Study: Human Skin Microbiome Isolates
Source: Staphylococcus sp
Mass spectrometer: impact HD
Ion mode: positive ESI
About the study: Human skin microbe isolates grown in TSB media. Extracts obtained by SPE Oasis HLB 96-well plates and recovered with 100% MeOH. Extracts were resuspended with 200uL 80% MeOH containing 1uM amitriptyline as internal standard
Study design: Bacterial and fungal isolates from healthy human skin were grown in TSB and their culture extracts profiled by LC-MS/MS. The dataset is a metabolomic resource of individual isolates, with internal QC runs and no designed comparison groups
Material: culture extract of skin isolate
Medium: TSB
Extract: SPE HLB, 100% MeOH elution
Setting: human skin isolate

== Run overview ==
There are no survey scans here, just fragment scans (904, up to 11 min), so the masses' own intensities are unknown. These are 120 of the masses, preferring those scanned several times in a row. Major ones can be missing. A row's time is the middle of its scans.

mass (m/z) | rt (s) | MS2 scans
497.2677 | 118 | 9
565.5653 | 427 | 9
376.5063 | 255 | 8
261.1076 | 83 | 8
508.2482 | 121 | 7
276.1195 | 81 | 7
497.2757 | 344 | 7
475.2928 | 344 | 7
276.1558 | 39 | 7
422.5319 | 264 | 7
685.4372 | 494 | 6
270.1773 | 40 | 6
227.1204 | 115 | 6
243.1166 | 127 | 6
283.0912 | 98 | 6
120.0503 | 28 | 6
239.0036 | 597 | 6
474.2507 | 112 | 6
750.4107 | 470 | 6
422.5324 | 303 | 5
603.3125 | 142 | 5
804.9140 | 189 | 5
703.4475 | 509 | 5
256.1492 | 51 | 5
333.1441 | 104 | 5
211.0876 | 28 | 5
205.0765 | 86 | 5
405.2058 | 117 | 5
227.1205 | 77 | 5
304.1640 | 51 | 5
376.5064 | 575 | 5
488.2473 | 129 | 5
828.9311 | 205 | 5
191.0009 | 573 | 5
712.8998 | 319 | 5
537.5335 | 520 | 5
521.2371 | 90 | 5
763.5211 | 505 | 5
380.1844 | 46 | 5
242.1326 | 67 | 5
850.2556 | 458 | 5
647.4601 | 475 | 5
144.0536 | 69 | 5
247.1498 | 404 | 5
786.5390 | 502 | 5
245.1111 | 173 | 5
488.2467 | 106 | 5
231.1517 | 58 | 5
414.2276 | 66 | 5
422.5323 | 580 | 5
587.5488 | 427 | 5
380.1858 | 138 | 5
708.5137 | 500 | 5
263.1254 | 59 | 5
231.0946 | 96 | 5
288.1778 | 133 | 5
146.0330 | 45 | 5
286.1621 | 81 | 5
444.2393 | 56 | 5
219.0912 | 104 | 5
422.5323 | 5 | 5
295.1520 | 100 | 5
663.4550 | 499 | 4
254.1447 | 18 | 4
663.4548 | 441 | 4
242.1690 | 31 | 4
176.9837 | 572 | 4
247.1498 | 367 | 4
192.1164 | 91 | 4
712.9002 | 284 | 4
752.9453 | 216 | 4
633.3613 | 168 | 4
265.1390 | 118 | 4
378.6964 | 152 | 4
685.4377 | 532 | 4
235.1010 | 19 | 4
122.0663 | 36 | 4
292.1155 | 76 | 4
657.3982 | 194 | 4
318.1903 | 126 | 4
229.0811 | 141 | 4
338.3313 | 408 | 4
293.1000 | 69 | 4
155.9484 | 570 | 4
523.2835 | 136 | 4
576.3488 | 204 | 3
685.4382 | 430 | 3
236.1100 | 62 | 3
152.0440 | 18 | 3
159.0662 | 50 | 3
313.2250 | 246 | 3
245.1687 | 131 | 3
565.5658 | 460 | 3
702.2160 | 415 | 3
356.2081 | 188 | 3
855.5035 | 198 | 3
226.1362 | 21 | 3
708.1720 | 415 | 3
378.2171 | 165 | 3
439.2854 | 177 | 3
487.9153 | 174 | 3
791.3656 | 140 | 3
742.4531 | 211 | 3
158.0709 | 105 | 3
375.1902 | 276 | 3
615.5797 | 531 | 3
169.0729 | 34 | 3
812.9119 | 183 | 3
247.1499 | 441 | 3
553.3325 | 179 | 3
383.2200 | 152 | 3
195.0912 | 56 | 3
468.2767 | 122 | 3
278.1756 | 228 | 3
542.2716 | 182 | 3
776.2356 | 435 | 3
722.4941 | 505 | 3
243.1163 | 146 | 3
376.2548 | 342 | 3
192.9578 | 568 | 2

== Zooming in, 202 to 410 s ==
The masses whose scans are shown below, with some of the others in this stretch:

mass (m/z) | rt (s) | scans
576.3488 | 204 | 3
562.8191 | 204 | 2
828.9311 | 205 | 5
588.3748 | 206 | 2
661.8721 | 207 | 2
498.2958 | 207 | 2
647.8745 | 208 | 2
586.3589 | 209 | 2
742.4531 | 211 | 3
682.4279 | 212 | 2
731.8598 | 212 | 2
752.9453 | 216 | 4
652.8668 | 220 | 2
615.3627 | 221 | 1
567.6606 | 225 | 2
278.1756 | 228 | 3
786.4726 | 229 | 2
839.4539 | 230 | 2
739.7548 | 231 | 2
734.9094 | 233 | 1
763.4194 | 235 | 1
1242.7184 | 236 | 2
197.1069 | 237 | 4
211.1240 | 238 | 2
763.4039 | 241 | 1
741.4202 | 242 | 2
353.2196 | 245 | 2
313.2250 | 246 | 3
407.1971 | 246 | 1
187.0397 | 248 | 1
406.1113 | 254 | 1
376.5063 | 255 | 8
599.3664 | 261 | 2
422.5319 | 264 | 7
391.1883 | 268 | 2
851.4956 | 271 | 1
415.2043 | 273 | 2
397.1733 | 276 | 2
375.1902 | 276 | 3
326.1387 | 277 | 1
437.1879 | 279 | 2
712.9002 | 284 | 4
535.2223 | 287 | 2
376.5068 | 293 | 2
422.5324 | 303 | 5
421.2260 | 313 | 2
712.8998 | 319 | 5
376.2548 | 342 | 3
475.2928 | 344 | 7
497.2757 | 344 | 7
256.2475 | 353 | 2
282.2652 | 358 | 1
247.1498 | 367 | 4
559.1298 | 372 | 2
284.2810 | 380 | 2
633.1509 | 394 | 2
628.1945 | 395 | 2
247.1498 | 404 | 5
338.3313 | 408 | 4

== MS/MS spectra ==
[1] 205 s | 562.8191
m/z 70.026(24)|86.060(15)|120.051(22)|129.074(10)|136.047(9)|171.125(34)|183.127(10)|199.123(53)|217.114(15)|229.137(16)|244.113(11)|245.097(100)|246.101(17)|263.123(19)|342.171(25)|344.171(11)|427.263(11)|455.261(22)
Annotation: Low-mass fragments fit 86.060 C4H8NO+.

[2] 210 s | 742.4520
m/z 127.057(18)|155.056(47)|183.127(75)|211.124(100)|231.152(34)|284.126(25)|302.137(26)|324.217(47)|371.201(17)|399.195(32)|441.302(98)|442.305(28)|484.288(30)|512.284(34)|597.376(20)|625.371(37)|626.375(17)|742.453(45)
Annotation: Tentative composition C38H60N7O8+. This spectrum alone may not be enough to confirm it. (p = 0.53).
Annotated peaks:
284.126 C13H14N7O+
302.137 C15H18N4O3+•
324.217 C18H30NO4+
371.201 C26H27O2+
399.195 C27H27O3+
484.288 C21H38N7O6+
512.284 C22H38N7O7+
597.376 C32H49N6O5+
625.371 C33H49N6O6+
742.453 C38H60N7O8+ precursor
Ranked candidates for C38H59N7O8 [M+H]+:
11% CCC(C)C(NC(=O)C(NC(=O)C1CCCN1C(=O)C(Cc1ccccc1)NC(=O)C1CCCN1C(=O)CN)C(C)CC)C(=O)NC(C(=O)O)C(C)C
6% CCC(C)C(NC(=O)C1CCCN1C(=O)C(Cc1ccccc1)NC(=O)C1CCCN1C(=O)CN)C(=O)NC(CC(C)C)C(=O)NC(C(=O)O)C(C)C
83% something else

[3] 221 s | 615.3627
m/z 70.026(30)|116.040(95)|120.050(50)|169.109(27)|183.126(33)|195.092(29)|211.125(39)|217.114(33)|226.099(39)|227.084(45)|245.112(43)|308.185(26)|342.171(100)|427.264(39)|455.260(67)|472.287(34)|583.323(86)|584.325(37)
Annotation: Not annotated.

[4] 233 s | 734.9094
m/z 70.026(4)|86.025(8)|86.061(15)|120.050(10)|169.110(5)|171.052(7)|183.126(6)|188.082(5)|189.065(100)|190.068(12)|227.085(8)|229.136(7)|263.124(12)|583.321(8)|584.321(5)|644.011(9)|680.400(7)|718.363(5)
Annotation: Low-mass fragments fit 86.061 C4H8NO+.

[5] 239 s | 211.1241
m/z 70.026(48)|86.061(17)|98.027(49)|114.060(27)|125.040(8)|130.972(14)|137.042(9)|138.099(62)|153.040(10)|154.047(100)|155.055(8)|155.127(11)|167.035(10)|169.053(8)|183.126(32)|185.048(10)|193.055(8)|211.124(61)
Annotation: No annotation.

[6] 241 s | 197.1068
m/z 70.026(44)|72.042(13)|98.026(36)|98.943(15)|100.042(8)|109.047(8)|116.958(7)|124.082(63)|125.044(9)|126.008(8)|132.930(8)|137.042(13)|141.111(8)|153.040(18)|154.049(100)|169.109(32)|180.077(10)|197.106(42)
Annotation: No annotation.

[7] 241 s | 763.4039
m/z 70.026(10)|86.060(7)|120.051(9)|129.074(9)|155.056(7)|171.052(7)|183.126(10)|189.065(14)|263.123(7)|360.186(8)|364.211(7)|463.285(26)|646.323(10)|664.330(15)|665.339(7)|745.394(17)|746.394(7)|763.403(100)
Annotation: Low-mass fragments fit 86.060 C4H8NO+.

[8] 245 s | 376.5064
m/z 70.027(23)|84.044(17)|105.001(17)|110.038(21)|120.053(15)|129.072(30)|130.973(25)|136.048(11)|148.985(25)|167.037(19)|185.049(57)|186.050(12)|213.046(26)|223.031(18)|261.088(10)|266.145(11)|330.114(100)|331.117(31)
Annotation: Likely inorganic or metal-containing ion. This scan alone may not settle the call. (p = 0.66)

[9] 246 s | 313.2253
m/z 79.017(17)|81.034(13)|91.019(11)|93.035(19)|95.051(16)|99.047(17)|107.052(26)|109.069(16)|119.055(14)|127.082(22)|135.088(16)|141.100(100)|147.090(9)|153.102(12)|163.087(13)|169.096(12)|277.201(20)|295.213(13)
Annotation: Low-mass fragments fit 81.034 C5H5O+.

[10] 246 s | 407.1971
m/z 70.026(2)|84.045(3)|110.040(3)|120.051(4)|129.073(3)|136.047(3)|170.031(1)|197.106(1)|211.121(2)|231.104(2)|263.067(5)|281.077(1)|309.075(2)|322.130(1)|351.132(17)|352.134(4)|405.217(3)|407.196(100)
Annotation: Unassigned.

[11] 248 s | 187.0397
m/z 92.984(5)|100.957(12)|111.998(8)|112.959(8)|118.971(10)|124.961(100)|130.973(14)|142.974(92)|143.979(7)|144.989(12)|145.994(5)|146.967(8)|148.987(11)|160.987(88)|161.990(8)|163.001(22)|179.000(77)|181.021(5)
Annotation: Likely inorganic or metal-containing ion. (p = 0.80)

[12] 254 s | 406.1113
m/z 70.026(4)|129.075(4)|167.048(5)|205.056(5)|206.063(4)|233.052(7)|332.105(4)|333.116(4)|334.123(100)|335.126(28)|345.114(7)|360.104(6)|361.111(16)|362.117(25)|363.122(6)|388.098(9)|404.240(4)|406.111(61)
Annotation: Not annotated.

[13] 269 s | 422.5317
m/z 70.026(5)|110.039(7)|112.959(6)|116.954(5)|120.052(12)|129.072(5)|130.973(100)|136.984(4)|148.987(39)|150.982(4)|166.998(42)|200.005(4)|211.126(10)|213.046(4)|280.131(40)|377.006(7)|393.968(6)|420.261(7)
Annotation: Likely inorganic or metal-containing ion. (p = 0.80)

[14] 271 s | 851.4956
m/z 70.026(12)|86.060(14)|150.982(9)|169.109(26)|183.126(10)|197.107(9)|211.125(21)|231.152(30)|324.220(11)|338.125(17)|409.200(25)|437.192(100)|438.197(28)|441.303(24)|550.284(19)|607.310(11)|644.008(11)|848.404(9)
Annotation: Low-mass fragments fit 169.109 C7H13N4O+, 86.060 C4H8NO+.

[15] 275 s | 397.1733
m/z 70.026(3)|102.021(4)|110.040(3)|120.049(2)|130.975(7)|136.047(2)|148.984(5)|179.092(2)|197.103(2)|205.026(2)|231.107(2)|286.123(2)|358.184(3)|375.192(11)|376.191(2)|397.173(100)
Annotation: Tentative composition C20H26N2NaO5+. This scan alone may not settle the call. (p = 0.70).
Annotated peaks:
70.026 CH5NNaO+
179.092 C7H15O5+
397.173 C20H26N2NaO5+ precursor

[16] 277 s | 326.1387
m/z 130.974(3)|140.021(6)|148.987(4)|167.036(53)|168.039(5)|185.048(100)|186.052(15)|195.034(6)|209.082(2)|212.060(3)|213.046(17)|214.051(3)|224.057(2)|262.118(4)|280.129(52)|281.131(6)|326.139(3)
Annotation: C19H20NO4+; most likely C19H19NO4 as [M+H]+. No structure assigned. (p = 0.74).
Annotated peaks:
185.048 C11H7NO2+•
326.139 C19H20NO4+ precursor

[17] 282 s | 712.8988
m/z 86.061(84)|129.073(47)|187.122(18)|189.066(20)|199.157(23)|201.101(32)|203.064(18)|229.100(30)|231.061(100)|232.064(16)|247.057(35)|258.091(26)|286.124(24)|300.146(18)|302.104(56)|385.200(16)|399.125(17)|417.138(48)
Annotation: Unassigned.

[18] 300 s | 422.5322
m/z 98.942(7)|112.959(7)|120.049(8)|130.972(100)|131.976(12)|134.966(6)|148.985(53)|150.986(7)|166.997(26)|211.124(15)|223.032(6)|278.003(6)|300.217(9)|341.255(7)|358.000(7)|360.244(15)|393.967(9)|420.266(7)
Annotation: Likely inorganic or metal-containing ion. (p = 0.80)

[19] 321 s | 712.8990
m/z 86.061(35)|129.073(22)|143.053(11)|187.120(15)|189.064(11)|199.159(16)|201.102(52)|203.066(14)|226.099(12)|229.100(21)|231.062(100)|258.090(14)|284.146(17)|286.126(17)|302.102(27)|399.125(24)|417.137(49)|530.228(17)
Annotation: No confident match or formula.

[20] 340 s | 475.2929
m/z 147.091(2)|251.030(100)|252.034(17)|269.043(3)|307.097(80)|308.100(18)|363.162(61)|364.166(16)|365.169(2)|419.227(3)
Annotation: Tentative composition C26H35N8O+. This ion alone may not settle the call. Much of the strong signal is not assigned to this ion.

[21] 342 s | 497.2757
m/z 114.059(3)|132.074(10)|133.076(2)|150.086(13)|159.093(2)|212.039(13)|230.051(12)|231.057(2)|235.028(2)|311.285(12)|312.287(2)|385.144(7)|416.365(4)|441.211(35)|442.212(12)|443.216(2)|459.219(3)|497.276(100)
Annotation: Tentative composition C26H34N8NaO+. This scan alone may not settle the call.

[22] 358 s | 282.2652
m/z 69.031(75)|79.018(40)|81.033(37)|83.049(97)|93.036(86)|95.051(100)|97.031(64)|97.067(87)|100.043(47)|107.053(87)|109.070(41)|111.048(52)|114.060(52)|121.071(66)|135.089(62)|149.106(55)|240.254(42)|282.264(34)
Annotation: Losses from the precursor: C2H2O to 240.254. Low-mass fragments fit 81.033 C5H5O+, 79.018 C5H3O+.

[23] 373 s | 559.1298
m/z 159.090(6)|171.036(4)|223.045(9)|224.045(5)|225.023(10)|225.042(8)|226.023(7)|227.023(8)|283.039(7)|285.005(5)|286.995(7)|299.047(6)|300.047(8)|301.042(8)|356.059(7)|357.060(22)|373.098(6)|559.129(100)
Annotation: Tentative composition C26H25ClN6NaO3S+. This scan alone may not settle the call. (p = 0.69).
Annotated peaks:
159.090 C8H12N2Na+
171.036 C4H12ClN2OS+
300.047 C19H10NOS+
559.129 C26H25ClN6NaO3S+ precursor
Ranked candidates for C26H25ClN6O3S [M+Na]+:
8% N#CCCN(C1CCCC1)S(=O)(=O)c1ccc(Nc2ncc3c(n2)-c2ccc(Cl)cc2NC(=O)C3)cc1
3% [C-]#[N+]CCN(C1CCCC1)S(=O)(=O)c1ccc(Nc2ncc3c(n2)-c2ccc(Cl)cc2NC(=O)C3)cc1
89% something else

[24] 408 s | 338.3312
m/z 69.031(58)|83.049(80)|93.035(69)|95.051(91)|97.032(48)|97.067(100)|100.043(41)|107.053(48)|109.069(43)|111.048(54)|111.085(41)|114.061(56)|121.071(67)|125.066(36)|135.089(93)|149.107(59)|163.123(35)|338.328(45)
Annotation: Low-mass fragments fit 83.049 C5H7O+.

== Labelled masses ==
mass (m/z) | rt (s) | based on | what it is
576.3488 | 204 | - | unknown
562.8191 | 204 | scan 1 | unknown
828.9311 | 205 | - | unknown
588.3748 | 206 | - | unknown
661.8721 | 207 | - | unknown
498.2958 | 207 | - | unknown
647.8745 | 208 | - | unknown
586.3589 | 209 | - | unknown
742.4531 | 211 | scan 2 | tentatively C38H60N7O8+
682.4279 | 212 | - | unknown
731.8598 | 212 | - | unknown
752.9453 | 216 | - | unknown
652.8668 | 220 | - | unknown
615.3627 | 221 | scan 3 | unknown
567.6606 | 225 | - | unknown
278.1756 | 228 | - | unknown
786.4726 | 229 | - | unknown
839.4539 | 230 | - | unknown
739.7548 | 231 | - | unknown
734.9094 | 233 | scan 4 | unknown
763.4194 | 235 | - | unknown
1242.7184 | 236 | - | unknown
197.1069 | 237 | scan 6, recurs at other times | unknown (perhaps background, or a peak's tail)
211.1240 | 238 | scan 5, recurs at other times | unknown (perhaps background, or a peak's tail)
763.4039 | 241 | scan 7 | unknown
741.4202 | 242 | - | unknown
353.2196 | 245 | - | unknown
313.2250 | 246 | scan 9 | unknown
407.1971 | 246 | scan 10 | unknown
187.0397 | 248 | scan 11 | probably an inorganic or metal-containing ion
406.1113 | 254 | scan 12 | unknown
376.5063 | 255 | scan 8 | probably an inorganic or metal-containing ion
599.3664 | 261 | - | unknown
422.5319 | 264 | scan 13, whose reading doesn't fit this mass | unknown
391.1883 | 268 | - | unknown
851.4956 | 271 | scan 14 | unknown
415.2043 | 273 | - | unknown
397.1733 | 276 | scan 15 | tentatively C20H26N2NaO5+
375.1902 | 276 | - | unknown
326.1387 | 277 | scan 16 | probably C19H19NO4 [M+H]+
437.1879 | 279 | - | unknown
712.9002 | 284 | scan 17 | unknown
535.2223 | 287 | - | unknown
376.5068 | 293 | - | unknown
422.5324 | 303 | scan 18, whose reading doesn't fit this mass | unknown
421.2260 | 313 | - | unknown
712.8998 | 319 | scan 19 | unknown
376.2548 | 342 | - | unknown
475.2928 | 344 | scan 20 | tentatively C26H35N8O+ (the spectrum may be mixed)
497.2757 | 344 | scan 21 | tentatively C26H34N8NaO+
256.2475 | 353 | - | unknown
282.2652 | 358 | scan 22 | unknown
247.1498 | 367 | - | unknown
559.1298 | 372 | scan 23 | tentatively C26H25ClN6NaO3S+
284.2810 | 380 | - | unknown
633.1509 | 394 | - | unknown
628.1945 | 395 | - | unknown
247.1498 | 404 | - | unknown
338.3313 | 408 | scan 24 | unknown